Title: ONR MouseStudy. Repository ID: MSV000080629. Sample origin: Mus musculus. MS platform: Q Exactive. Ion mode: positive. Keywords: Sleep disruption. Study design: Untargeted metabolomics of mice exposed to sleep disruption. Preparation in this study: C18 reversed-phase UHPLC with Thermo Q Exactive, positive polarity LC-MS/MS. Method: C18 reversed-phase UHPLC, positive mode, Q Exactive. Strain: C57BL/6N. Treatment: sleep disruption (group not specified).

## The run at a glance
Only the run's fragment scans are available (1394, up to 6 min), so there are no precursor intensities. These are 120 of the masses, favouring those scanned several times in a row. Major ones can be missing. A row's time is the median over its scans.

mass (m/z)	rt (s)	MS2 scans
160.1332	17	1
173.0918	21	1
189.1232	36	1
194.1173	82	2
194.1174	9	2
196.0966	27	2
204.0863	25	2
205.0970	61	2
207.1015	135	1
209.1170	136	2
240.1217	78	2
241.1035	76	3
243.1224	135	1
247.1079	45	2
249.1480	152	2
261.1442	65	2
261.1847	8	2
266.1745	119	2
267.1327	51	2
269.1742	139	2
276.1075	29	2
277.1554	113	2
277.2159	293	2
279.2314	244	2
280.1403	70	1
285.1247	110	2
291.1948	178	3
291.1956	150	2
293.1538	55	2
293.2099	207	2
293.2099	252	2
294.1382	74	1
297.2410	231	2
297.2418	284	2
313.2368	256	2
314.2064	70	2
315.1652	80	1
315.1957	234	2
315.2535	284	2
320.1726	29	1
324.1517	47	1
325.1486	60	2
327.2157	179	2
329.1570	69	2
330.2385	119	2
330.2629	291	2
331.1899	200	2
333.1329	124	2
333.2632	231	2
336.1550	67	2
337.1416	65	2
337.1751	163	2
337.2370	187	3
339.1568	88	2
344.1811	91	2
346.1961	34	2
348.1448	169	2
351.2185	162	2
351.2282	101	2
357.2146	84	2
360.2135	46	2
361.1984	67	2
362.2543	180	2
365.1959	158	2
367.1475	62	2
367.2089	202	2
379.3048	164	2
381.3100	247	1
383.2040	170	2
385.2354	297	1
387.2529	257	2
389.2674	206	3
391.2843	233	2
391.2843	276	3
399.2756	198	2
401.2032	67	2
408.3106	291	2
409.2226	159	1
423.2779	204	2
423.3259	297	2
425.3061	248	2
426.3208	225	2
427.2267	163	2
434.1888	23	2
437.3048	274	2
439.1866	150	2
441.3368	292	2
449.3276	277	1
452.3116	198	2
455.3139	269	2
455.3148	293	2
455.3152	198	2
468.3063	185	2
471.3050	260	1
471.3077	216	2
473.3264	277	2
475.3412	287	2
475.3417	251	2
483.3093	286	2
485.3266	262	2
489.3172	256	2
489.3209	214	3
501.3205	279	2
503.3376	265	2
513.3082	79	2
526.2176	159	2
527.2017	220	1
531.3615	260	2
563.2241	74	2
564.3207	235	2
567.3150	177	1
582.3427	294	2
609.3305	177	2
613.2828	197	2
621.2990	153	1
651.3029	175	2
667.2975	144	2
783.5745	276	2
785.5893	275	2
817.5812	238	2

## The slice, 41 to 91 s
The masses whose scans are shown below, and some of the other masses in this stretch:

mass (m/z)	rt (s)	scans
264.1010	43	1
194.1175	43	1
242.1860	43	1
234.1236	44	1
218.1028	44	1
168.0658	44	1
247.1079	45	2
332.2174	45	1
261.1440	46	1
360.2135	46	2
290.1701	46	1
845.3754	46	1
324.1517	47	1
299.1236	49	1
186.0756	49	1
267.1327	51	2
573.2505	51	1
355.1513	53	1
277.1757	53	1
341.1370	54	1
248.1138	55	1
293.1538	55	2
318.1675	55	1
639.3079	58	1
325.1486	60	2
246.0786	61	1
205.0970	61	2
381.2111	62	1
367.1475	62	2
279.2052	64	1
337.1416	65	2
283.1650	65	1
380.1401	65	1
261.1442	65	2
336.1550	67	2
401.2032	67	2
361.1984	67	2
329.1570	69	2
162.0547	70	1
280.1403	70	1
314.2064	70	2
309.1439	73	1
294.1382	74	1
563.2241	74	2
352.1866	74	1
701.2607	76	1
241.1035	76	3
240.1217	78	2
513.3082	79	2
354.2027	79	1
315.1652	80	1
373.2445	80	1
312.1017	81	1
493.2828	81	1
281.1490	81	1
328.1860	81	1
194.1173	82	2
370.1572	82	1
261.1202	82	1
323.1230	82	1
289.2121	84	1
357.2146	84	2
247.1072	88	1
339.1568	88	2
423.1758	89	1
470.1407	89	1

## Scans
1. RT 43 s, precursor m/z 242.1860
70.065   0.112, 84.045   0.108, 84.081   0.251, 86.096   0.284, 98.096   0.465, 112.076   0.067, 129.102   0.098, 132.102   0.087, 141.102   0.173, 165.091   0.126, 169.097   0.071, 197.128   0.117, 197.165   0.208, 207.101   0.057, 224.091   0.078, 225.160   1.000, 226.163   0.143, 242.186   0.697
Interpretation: Ion C12H24N3O2+, likely [M+H]+ of C12H23N3O2; structure open.
Peak formulas, by exact mass: 70.065 = C4H8N+ (loss of C8H16N2O2) | 84.045 = C4H6NO+ (loss of C8H18N2O) | 84.081 = C5H10N+ (loss of C7H14N2O2) | 86.096 = C5H12N+ (loss of C7H12N2O2) | 98.096 = C6H12N+ (loss of C6H12N2O2) | 112.076 = C6H10NO+ (loss of C6H14N2O) | 129.102 = C6H13N2O+ (loss of C6H11NO) | 132.102 = C6H14NO2+ (loss of C6H10N2) | 141.102 = C7H13N2O+ (loss of C5H11NO) | 169.097 = C8H13N2O2+ (loss of C4H11N) | 197.128 = C10H17N2O2+ (loss of C2H7N) | 197.165 = C11H21N2O+ (loss of CH3NO) | 225.160 = C12H21N2O2+ (loss of NH3) | 242.186 = C12H24N3O2+ (precursor)
Ranked candidates for C12H23N3O2 [M+H]+: 3-(4-aminobutyl)-6-(2-methylpropyl)piperazine-2,5-dione, CC(C)CC1NC(=O)C(CCCCN)NC1=O, p=40% | 3-(4-aminobutyl)-6-[(2S)-butan-2-yl]piperazine-2,5-dione, CCC(C)C1NC(=O)C(CCCCN)NC1=O (in silico), p=10% | something else, p=50%

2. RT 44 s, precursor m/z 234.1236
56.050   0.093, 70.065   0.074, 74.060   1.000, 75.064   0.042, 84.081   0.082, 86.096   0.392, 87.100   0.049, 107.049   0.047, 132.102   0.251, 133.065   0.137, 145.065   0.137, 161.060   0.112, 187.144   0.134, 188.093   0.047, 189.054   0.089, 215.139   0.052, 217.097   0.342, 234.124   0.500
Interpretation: Composition C12H16N3O2+; not identified further.
Peak formulas, by exact mass: 56.050 = C3H6N+ (loss of C9H10N2O2) | 70.065 = C4H8N+ (loss of C8H8N2O2) | 74.060 = C3H8NO+ (loss of C9H8N2O) | 84.081 = C5H10N+ (loss of C7H6N2O2) | 86.096 = C5H12N+ (loss of C7H4N2O2) | 107.049 = C7H7O+ (loss of C5H9N3O) | 133.065 = C9H9O+ (loss of C3H7N3O) | 145.065 = C10H9O+ (loss of C2H7N3O) | 161.060 = C10H9O2+ (loss of C2H7N3) | 217.097 = C12H13N2O2+ (loss of NH3) | 234.124 = C12H16N3O2+ (precursor)

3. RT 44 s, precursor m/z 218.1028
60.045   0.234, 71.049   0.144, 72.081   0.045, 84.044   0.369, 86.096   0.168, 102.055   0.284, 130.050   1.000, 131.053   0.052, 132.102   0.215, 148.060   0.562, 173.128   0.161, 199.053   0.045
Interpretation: Ion C9H16NO5+, likely [M+H]+ of C9H15NO5; structure open.
Peak formulas, by exact mass: 60.045 = C2H6NO+ (loss of C7H10O4) | 71.049 = C4H7O+ (loss of C5H9NO4) | 72.081 = C4H10N+ (loss of C5H6O5) | 84.044 = C4H6NO+ (loss of C5H10O4) | 86.096 = C5H12N+ (loss of C4H4O5) | 102.055 = C4H8NO2+ (loss of C5H8O3) | 130.050 = C5H8NO3+ (loss of C4H8O2) | 132.102 = C6H14NO2+ (loss of C3H2O3) | 148.060 = C5H10NO4+ (loss of C4H6O)
Ranked candidates for C9H15NO5 [M+H]+: 2-(butanoylamino)pentanedioic acid, CCCC(=O)NC(CCC(=O)O)C(=O)O, p=42% | something else, p=58%

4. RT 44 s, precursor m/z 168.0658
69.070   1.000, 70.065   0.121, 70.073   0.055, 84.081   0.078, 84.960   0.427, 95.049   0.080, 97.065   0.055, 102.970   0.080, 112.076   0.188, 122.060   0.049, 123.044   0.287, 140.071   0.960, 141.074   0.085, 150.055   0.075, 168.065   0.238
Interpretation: Composition C8H10NO3+; not identified further.
Peak formulas, by exact mass: 69.070 = C5H9+ (loss of C3HNO3) | 70.065 = C4H8N+ (loss of C4H2O3) | 84.081 = C5H10N+ (loss of C3O3) | 95.049 = C6H7O+ (loss of C2H3NO2) | 97.065 = C6H9O+ (loss of C2HNO2) | 112.076 = C6H10NO+ (loss of C2O2) | 122.060 = C7H8NO+ (loss of CH2O2) | 123.044 = C7H7O2+ (loss of CH3NO) | 140.071 = C7H10NO2+ (loss of CO) | 150.055 = C8H8NO2+ (loss of H2O) | 168.065 = C8H10NO3+ (precursor)

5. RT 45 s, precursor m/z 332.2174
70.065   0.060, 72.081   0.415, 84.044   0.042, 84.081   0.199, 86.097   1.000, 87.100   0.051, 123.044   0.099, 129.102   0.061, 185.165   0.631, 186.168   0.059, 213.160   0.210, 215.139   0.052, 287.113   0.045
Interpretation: Ion C15H30N3O5+, likely [M+H]+ of C15H29N3O5; structure open.
Peak formulas, by exact mass: 70.065 = C4H8N+ | 72.081 = C4H10N+ | 84.044 = C4H6NO+ | 84.081 = C5H10N+ | 86.097 = C5H12N+ | 123.044 = C7H7O2+ | 129.102 = C6H13N2O+ | 185.165 = C10H21N2O+ (loss of C5H9NO4) | 213.160 = C11H21N2O2+ (loss of C4H9NO3) | 215.139 = C10H19N2O3+ (loss of C5H11NO2)
Ranked candidates for C15H29N3O5 [M+H]+: Leu-Val-Thr, CC(C)CC(N)C(=O)NC(C(=O)NC(C(=O)O)C(C)O)C(C)C, p=9% | Ile-Val-Thr, CCC(C)C(N)C(=O)NC(C(=O)NC(C(=O)O)C(C)O)C(C)C, p=3% | something else, p=88%

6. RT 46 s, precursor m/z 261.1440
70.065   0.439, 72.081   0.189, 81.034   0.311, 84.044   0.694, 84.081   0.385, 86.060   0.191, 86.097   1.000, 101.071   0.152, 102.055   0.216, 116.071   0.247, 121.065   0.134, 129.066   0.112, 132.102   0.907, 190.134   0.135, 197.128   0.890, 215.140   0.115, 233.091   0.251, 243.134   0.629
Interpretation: Ion C11H21N2O5+, likely [M+H]+ of C11H20N2O5; structure open.
Peak formulas, by exact mass: 70.065 = C4H8N+ (loss of C7H13NO5) | 72.081 = C4H10N+ (loss of C7H11NO5) | 81.034 = C5H5O+ (loss of C6H16N2O4) | 84.044 = C4H6NO+ (loss of C7H15NO4) | 84.081 = C5H10N+ (loss of C6H11NO5) | 86.060 = C4H8NO+ (loss of C7H13NO4) | 86.097 = C5H12N+ (loss of C6H9NO5) | 101.071 = C4H9N2O+ (loss of C7H12O4) | 102.055 = C4H8NO2+ (loss of C7H13NO3) | 116.071 = C5H10NO2+ (loss of C6H11NO3) | 121.065 = C8H9O+ | 129.066 = C5H9N2O2+ (loss of C6H12O3) | 132.102 = C6H14NO2+ (loss of C5H7NO3) | 197.128 = C10H17N2O2+ (loss of CH2O2 + H2O) | 215.140 = C10H19N2O3+ (loss of CH2O2) | 243.134 = C11H19N2O4+ (loss of H2O)
Ranked candidates for C11H20N2O5 [M+H]+: Glu-Leu, CC(C)CC(NC(=O)C(N)CCC(=O)O)C(=O)O, p=19% | glutamylisoleucine, CCC(C)C(NC(=O)C(N)CCC(=O)O)C(=O)O, p=10% | something else, p=71%

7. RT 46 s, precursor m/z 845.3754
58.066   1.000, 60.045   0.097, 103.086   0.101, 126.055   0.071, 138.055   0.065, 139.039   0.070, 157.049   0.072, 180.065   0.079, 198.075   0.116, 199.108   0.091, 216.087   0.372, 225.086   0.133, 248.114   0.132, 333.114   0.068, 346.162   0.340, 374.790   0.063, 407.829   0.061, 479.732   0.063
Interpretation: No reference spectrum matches. Formula: undetermined. Small ions: 138.055 C7H8NO2+, 103.086 C4H11N2O+, 60.045 C2H6NO+, 58.066 C3H8N+.

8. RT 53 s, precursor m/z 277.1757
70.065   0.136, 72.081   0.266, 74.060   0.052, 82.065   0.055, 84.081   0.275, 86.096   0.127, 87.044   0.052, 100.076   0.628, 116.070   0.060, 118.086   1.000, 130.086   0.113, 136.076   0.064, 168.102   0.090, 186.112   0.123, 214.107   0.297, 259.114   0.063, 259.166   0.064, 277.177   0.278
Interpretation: Ion C12H25N2O5+, likely [M+H]+ of C12H24N2O5; structure open.
Peak formulas, by exact mass: 70.065 = C4H8N+ | 72.081 = C4H10N+ | 74.060 = C3H8NO+ | 82.065 = C5H8N+ (loss of C7H17NO5) | 84.081 = C5H10N+ (loss of C7H15NO5) | 86.096 = C5H12N+ (loss of C7H13NO5) | 87.044 = C4H7O2+ (loss of C8H18N2O3) | 100.076 = C5H10NO+ (loss of C7H15NO4) | 116.070 = C5H10NO2+ (loss of C7H15NO3) | 118.086 = C5H12NO2+ (loss of C7H13NO3) | 130.086 = C6H12NO2+ (loss of C6H13NO3) | 136.076 = C8H10NO+ | 168.102 = C9H14NO2+ | 186.112 = C9H16NO3+ (loss of C3H9NO2) | 214.107 = C10H16NO4+ | 259.166 = C12H23N2O4+ (loss of H2O) | 277.177 = C12H25N2O5+ (precursor)

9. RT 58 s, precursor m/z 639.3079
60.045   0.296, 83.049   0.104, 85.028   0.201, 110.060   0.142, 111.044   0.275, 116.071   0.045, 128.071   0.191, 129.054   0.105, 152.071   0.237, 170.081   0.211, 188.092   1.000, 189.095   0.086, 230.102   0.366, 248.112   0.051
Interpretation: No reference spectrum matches. Formula: undetermined. Small ions: 152.071 C8H10NO2+, 128.071 C6H10NO2+, 110.060 C6H8NO+, 85.028 C4H5O2+, 83.049 C5H7O+, 60.045 C2H6NO+.

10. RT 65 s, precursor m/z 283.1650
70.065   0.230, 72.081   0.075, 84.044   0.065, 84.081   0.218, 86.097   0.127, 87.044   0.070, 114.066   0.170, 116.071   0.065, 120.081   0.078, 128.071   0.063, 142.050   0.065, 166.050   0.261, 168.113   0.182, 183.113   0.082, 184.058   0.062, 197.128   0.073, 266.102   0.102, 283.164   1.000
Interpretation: Composition C14H23N2O4+; not identified further. Another ion of the same compound would help confirm this.
Peak formulas, by exact mass: 70.065 = C4H8N+ | 72.081 = C4H10N+ | 84.044 = C4H6NO+ (loss of C10H17NO3) | 84.081 = C5H10N+ (loss of C9H13NO4) | 86.097 = C5H12N+ (loss of C9H11NO4) | 87.044 = C4H7O2+ (loss of C10H16N2O2) | 116.071 = C5H10NO2+ (loss of C9H13NO2) | 120.081 = C8H10N+ (loss of C6H13NO4) | 128.071 = C6H10NO2+ (loss of C8H13NO2) | 142.050 = C6H8NO3+ (loss of C8H15NO) | 166.050 = C8H8NO3+ (loss of C6H15NO) | 183.113 = C9H15N2O2+ (loss of C5H8O2) | 197.128 = C10H17N2O2+ (loss of C4H6O2) | 283.164 = C14H23N2O4+ (precursor)

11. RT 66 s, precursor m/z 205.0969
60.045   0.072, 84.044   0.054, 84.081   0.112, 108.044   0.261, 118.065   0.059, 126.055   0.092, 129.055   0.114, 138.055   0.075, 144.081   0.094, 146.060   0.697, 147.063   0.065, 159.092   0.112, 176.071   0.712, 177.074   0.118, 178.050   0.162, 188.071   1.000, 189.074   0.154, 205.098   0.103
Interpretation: Composition C11H13N2O2+; not identified further.
Peak formulas, by exact mass: 60.045 = C2H6NO+ (loss of C9H7NO) | 84.044 = C4H6NO+ (loss of C7H7NO) | 84.081 = C5H10N+ (loss of C6H3NO2) | 108.044 = C6H6NO+ (loss of C5H7NO) | 118.065 = C8H8N+ (loss of C3H5NO2) | 126.055 = C6H8NO2+ (loss of C5H5N) | 138.055 = C7H8NO2+ (loss of C4H5N) | 144.081 = C10H10N+ (loss of CH3NO2) | 146.060 = C9H8NO+ (loss of C2H5NO) | 159.092 = C10H11N2+ (loss of CH2O2) | 176.071 = C10H10NO2+ (loss of CH3N) | 188.071 = C11H10NO2+ (loss of NH3) | 205.098 = C11H13N2O2+ (precursor)

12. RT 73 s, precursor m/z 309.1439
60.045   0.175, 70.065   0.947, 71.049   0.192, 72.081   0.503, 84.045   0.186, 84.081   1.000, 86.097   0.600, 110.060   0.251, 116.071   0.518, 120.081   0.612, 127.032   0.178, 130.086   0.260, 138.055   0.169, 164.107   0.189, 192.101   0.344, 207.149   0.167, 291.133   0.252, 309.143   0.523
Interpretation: Tentative composition C15H21N2O5+. Another ion of the same compound would help confirm this.
Peak formulas, by exact mass: 60.045 = C2H6NO+ | 70.065 = C4H8N+ | 71.049 = C4H7O+ | 72.081 = C4H10N+ | 84.045 = C4H6NO+ | 84.081 = C5H10N+ | 86.097 = C5H12N+ | 110.060 = C6H8NO+ (loss of C9H13NO4) | 116.071 = C5H10NO2+ (loss of C10H11NO3) | 120.081 = C8H10N+ (loss of C7H11NO5) | 130.086 = C6H12NO2+ (loss of C9H9NO3) | 138.055 = C7H8NO2+ (loss of C8H13NO3) | 164.107 = C10H14NO+ (loss of C5H7NO4) | 192.101 = C11H14NO2+ (loss of C4H7NO3) | 207.149 = C12H19N2O+ (loss of C3H2O4) | 291.133 = C15H19N2O4+ (loss of H2O) | 309.143 = C15H21N2O5+ (precursor)

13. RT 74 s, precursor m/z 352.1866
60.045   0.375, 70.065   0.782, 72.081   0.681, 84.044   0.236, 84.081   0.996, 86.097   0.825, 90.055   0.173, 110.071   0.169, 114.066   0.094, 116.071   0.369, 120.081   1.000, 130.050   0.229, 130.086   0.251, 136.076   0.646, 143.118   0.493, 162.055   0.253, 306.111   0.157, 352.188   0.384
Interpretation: Ion C17H26N3O5+, likely [M+H]+ of C17H25N3O5; structure open.
Peak formulas, by exact mass: 60.045 = C2H6NO+ | 70.065 = C4H8N+ | 72.081 = C4H10N+ | 84.044 = C4H6NO+ | 84.081 = C5H10N+ | 86.097 = C5H12N+ | 90.055 = C3H8NO2+ | 110.071 = C5H8N3+ | 114.066 = C4H8N3O+ | 116.071 = C5H10NO2+ | 120.081 = C8H10N+ | 130.050 = C5H8NO3+ | 130.086 = C6H12NO2+ | 136.076 = C8H10NO+ | 143.118 = C7H15N2O+ | 162.055 = C9H8NO2+ (loss of C8H18N2O3) | 352.188 = C17H26N3O5+ (precursor)
Ranked candidates for C17H25N3O5 [M+H]+: Gly-Leu-Tyr, CC(C)CC(NC(=O)CN)C(=O)NC(Cc1ccc(O)cc1)C(=O)O, p=14% | Gly-Ile-Tyr, CCC(C)C(NC(=O)CN)C(=O)NC(Cc1ccc(O)cc1)C(=O)O, p=5% | something else, p=81%

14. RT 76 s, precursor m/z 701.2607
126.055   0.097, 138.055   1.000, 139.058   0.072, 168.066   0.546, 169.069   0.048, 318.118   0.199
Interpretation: Composition C27H45N2O19+; not identified further. Class: Organooxygen compounds.
Peak formulas, by exact mass: 126.055 = C6H8NO2+ | 138.055 = C7H8NO2+ | 168.066 = C8H10NO3+ | 318.118 = C13H20NO8+

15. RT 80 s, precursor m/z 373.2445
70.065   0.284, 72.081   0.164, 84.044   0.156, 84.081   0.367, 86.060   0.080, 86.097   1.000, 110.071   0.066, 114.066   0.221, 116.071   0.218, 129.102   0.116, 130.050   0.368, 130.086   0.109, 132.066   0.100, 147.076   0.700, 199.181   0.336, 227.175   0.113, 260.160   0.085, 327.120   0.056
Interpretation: [M+H]+ of C17H32N4O5; a weak lead is Ile-Ile-Gln, CCC(C)C(N)C(=O)NC(C(=O)NC(CCC(N)=O)C(=O)O)C(C)CC or something close to it.
Peak formulas, by exact mass: 70.065 = C4H8N+ | 72.081 = C4H10N+ | 84.044 = C4H6NO+ | 84.081 = C5H10N+ | 86.060 = C4H8NO+ | 86.097 = C5H12N+ | 110.071 = C5H8N3+ | 114.066 = C4H8N3O+ | 116.071 = C5H10NO2+ | 129.102 = C6H13N2O+ | 130.050 = C5H8NO3+ | 130.086 = C6H12NO2+ | 132.066 = C5H10NO3+ | 147.076 = C5H11N2O3+ | 199.181 = C11H23N2O+ (loss of C6H10N2O4) | 227.175 = C12H23N2O2+ (loss of C5H10N2O3) | 260.160 = C11H22N3O4+ (loss of C6H11NO)
Ranked candidates for C17H32N4O5 [M+H]+: Ile-Ile-Gln, CCC(C)C(N)C(=O)NC(C(=O)NC(CCC(N)=O)C(=O)O)C(C)CC, p=12% | Ile-Leu-Gln, CCC(C)C(N)C(=O)NC(CC(C)C)C(=O)NC(CCC(N)=O)C(=O)O, p=4% | Leu-Leu-Gln, CC(C)CC(N)C(=O)NC(CC(C)C)C(=O)NC(CCC(N)=O)C(=O)O, p=3% | something else, p=81%

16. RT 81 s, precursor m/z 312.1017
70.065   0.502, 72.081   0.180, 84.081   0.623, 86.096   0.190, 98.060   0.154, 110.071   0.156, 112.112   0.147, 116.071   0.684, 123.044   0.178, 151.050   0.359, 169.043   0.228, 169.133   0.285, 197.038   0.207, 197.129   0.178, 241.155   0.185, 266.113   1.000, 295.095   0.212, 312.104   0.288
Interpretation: Tentative composition C13H18N3O4S+.
Peak formulas, by exact mass: 70.065 = C4H8N+ | 72.081 = C4H10N+ | 84.081 = C5H10N+ | 86.096 = C5H12N+ | 98.060 = C5H8NO+ | 110.071 = C5H8N3+ | 112.112 = C7H14N+ (loss of C6H4N2O4S) | 116.071 = C5H10NO2+ (loss of C8H8N2O2S) | 123.044 = C7H7O2+ (loss of C6H11N3O2S) | 151.050 = C7H7N2O2+ (loss of C6H11NO2S) | 169.043 = C7H9N2OS+ (loss of C6H9NO3) | 197.038 = C8H9N2O2S+ (loss of C5H9NO2) | 197.129 = C10H17N2O2+ (loss of C3HNO2S) | 266.113 = C12H16N3O4+ (loss of CH2S) | 312.104 = C13H18N3O4S+ (precursor)

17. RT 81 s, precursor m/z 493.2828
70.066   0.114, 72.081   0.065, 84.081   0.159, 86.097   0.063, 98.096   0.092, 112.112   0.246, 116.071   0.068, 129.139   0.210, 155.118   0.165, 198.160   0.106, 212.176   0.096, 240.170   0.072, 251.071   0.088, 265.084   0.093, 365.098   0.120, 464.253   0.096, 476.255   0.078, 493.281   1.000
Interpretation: [M+H]+ of C28H36N4O4; a weak lead is O=C1CC2NCCCNCCCCN(CCCN1)C(=O)C1c3c(cccc32)OC1c1ccc(O)cc1 or something close to it.
Peak formulas, by exact mass: 70.066 = C4H8N+ | 72.081 = C4H10N+ | 84.081 = C5H10N+ | 86.097 = C5H12N+ | 98.096 = C6H12N+ | 112.112 = C7H14N+ | 116.071 = C5H10NO2+ | 129.139 = C7H17N2+ | 155.118 = C8H15N2O+ | 198.160 = C10H20N3O+ | 212.176 = C11H22N3O+ | 240.170 = C12H22N3O2+ | 251.071 = C16H11O3+ | 265.084 = C15H11N3O2+• | 464.253 = C27H34N3O4+ (loss of CH3N) | 476.255 = C28H34N3O4+ (loss of NH3) | 493.281 = C28H37N4O4+ (precursor)

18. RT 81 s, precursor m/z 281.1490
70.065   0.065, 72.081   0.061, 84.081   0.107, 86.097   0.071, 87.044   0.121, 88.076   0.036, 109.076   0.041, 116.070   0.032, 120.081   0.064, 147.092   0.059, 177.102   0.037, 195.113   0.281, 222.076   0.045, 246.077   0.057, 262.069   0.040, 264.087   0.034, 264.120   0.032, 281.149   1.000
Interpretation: Ion C14H21N2O4+, likely [M+H]+ of C14H20N2O4; structure open. A better scan would help confirm this.
Peak formulas, by exact mass: 70.065 = C4H8N+ | 72.081 = C4H10N+ | 84.081 = C5H10N+ (loss of C9H11NO4) | 86.097 = C5H12N+ (loss of C9H9NO4) | 87.044 = C4H7O2+ (loss of C10H14N2O2) | 88.076 = C4H10NO+ (loss of C10H11NO3) | 109.076 = C6H9N2+ (loss of C8H12O4) | 116.070 = C5H10NO2+ (loss of C9H11NO2) | 120.081 = C8H10N+ (loss of C6H11NO4) | 147.092 = C9H11N2+ (loss of C5H10O4) | 177.102 = C10H13N2O+ (loss of C4H8O3) | 195.113 = C10H15N2O2+ (loss of C4H6O2) | 222.076 = C11H12NO4+ (loss of C3H9N) | 281.149 = C14H21N2O4+ (precursor)

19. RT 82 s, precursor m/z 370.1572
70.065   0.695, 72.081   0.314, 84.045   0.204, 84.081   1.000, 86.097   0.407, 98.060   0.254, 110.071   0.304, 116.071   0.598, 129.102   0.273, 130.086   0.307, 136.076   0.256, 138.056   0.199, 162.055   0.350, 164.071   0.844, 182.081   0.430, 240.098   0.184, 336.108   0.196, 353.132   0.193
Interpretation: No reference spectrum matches. Tentative formulas, best first: C14H25N3NaO7+, score 0.15; C20H21FN3O3+, score 0.12. Losses from the precursor: NH3 to 353.132. Small ions: 138.056 C7H8NO2+, 129.102 C6H13N2O+, 116.071 C5H10NO2+, 110.071 C5H8N3+, 98.060 C5H8NO+, 86.097 C5H12N+, 84.081 C5H10N+, 84.045 C4H6NO+, 72.081 C4H10N+, 70.065 C4H8N+. Possible markers: 110.071 (histidine immonium), 86.097 (leucine or isoleucine immonium), 84.081 (lysine or pipecolate immonium).

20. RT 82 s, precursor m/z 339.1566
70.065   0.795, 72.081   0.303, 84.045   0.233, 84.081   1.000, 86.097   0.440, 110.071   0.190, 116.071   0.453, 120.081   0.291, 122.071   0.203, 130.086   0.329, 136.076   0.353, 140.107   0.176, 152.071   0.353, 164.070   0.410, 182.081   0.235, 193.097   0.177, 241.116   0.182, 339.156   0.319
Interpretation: Tentative composition C16H23N2O6+.
Peak formulas, by exact mass: 70.065 = C4H8N+ | 72.081 = C4H10N+ | 84.045 = C4H6NO+ | 84.081 = C5H10N+ | 86.097 = C5H12N+ | 116.071 = C5H10NO2+ | 120.081 = C8H10N+ | 130.086 = C6H12NO2+ | 136.076 = C8H10NO+ | 140.107 = C8H14NO+ (loss of C8H9NO5) | 152.071 = C8H10NO2+ (loss of C8H13NO4) | 164.070 = C9H10NO2+ (loss of C7H13NO4) | 182.081 = C9H12NO3+ (loss of C7H11NO3) | 193.097 = C10H13N2O2+ (loss of C6H10O4) | 339.156 = C16H23N2O6+ (precursor)

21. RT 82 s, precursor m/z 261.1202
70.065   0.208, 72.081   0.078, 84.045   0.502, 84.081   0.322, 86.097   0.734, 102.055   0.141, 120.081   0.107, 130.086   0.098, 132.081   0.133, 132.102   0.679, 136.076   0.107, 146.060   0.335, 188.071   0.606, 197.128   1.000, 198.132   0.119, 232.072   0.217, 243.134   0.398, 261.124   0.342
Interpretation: Ion C14H17N2O3+, likely [M+H]+ of C14H16N2O3; structure open.
Peak formulas, by exact mass: 70.065 = C4H8N+ (loss of C10H9NO3) | 72.081 = C4H10N+ (loss of C10H7NO3) | 84.045 = C4H6NO+ (loss of C10H11NO2) | 84.081 = C5H10N+ (loss of C9H7NO3) | 86.097 = C5H12N+ (loss of C9H5NO3) | 102.055 = C4H8NO2+ (loss of C10H9NO) | 120.081 = C8H10N+ (loss of C6H7NO3) | 130.086 = C6H12NO2+ (loss of C8H5NO) | 132.081 = C9H10N+ (loss of C5H7NO3) | 136.076 = C8H10NO+ (loss of C6H7NO2) | 146.060 = C9H8NO+ (loss of C5H9NO2) | 188.071 = C11H10NO2+ (loss of C3H7NO) | 261.124 = C14H17N2O3+ (precursor)

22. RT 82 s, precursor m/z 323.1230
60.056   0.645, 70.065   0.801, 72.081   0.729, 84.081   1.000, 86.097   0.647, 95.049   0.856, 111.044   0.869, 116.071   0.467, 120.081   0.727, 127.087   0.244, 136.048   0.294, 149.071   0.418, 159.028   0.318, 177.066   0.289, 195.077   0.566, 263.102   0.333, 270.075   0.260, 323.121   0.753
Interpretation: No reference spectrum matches. Tentative formulas, best first: C15H19N2O6+, score 0.70. Top candidate: [M+H]+ of C15H18N2O6. Under C15H19N2O6+: assigned product ions: 270.075 C15H12NO4+, 263.102 C13H15N2O4+, 195.077 C9H11N2O3+, 177.066 C9H9N2O2+, 159.028 C6H7O5+, 149.071 C8H9N2O+, 127.087 C6H11N2O+, 120.081 C8H10N+, 116.071 C5H10NO2+, 111.044 C6H7O2+, 95.049 C6H7O+, 86.097 C5H12N+, 84.081 C5H10N+, 72.081 C4H10N+, 70.065 C4H8N+. Losses from the precursor: C2H4O2 to 263.102, C6H10O4 to 177.066.

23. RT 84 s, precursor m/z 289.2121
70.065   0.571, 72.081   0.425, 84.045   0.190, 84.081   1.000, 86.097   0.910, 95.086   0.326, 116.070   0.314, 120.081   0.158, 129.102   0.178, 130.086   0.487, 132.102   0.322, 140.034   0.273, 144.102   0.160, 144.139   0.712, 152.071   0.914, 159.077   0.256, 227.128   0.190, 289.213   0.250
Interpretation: Ion C14H29N2O4+, likely [M+H]+ of C14H28N2O4; structure open. A better scan would help confirm this.
Peak formulas, by exact mass: 70.065 = C4H8N+ | 72.081 = C4H10N+ | 84.045 = C4H6NO+ | 84.081 = C5H10N+ | 86.097 = C5H12N+ | 95.086 = C7H11+ (loss of C7H18N2O4) | 116.070 = C5H10NO2+ (loss of C9H19NO2) | 120.081 = C8H10N+ | 129.102 = C6H13N2O+ (loss of C8H16O3) | 130.086 = C6H12NO2+ (loss of C8H17NO2) | 132.102 = C6H14NO2+ (loss of C8H15NO2) | 140.034 = C6H6NO3+ | 144.102 = C7H14NO2+ (loss of C7H15NO2) | 144.139 = C8H18NO+ (loss of C6H11NO3) | 152.071 = C8H10NO2+ | 159.077 = C6H11N2O3+ (loss of C8H18O) | 289.213 = C14H29N2O4+ (precursor)

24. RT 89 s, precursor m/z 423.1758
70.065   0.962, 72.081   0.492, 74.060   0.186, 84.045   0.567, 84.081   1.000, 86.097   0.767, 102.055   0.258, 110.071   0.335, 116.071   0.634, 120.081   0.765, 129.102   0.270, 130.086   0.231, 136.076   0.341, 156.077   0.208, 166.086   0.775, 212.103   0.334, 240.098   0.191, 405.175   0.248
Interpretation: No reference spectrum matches. Tentative formulas, best first: C20H27N2O8+, score 0.46. Small ions: 130.086 C6H12NO2+, 129.102 C6H13N2O+, 120.081 C8H10N+, 116.071 C5H10NO2+, 102.055 C4H8NO2+, 86.097 C5H12N+, 84.081 C5H10N+, 84.045 C4H6NO+, 74.060 C3H8NO+, 72.081 C4H10N+, 70.065 C4H8N+. Possible markers: 120.081 (phenylalanine immonium), 86.097 (leucine or isoleucine immonium), 84.081 (lysine or pipecolate immonium).

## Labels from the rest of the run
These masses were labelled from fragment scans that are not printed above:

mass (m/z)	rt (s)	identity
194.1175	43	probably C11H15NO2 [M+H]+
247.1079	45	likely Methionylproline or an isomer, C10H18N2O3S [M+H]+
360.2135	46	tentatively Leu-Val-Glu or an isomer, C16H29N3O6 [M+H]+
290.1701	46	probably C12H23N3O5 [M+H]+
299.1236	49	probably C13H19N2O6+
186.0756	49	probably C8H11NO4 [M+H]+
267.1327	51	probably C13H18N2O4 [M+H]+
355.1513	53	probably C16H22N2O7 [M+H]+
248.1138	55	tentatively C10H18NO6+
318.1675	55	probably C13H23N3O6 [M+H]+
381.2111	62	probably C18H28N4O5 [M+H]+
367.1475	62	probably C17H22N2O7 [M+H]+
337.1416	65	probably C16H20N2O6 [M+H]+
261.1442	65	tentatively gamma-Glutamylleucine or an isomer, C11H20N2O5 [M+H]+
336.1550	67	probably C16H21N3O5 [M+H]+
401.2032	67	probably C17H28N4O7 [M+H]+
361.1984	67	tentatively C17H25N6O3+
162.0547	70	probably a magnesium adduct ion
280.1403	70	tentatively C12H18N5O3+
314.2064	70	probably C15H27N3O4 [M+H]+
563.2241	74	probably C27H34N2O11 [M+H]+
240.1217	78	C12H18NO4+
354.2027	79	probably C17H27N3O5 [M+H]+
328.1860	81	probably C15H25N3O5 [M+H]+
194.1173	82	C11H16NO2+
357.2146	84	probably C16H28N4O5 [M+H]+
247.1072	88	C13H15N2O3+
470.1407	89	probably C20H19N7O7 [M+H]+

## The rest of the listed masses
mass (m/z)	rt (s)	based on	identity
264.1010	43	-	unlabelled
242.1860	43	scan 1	probably C12H23N3O2 [M+H]+
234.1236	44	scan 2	C12H16N3O2+
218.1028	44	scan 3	probably C9H15NO5 [M+H]+
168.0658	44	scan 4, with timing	probably [M+H-H2O]+ of the molecule that gives 186.0756 (C8H11NO4)
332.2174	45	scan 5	probably C15H29N3O5 [M+H]+
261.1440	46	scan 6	probably C11H20N2O5 [M+H]+
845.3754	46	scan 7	unlabelled
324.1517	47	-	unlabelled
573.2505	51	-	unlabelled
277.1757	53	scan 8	probably C12H24N2O5 [M+H]+
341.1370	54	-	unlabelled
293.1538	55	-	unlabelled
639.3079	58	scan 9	unlabelled
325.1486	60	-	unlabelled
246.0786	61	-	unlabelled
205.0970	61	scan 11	C11H13N2O2+
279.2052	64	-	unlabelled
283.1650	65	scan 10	probably C14H23N2O4+
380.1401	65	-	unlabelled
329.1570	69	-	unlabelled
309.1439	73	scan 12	tentatively C15H21N2O5+
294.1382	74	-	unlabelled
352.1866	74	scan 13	probably C17H25N3O5 [M+H]+
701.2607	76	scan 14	C27H45N2O19+
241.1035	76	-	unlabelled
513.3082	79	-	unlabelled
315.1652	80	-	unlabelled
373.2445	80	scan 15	tentatively Ile-Ile-Gln or an isomer, C17H32N4O5 [M+H]+
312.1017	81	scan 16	tentatively C13H18N3O4S+
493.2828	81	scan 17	tentatively O=C1CC2NCCCNCCCCN(CCCN1)C(=O)C1c3c(cccc32)OC1c1ccc(O)cc1 or an isomer, C28H36N4O4 [M+H]+
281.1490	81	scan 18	probably C14H20N2O4 [M+H]+
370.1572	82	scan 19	unlabelled
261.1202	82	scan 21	probably C14H16N2O3 [M+H]+
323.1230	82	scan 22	unlabelled
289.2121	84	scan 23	probably C14H28N2O4 [M+H]+
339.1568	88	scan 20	tentatively C16H23N2O6+
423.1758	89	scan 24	unlabelled

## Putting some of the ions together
- At 49 s, 2 masses probably come from one molecule, C8H11NO4: 186.0756 [M+H]+ and 168.0658 [M+H-H2O]+.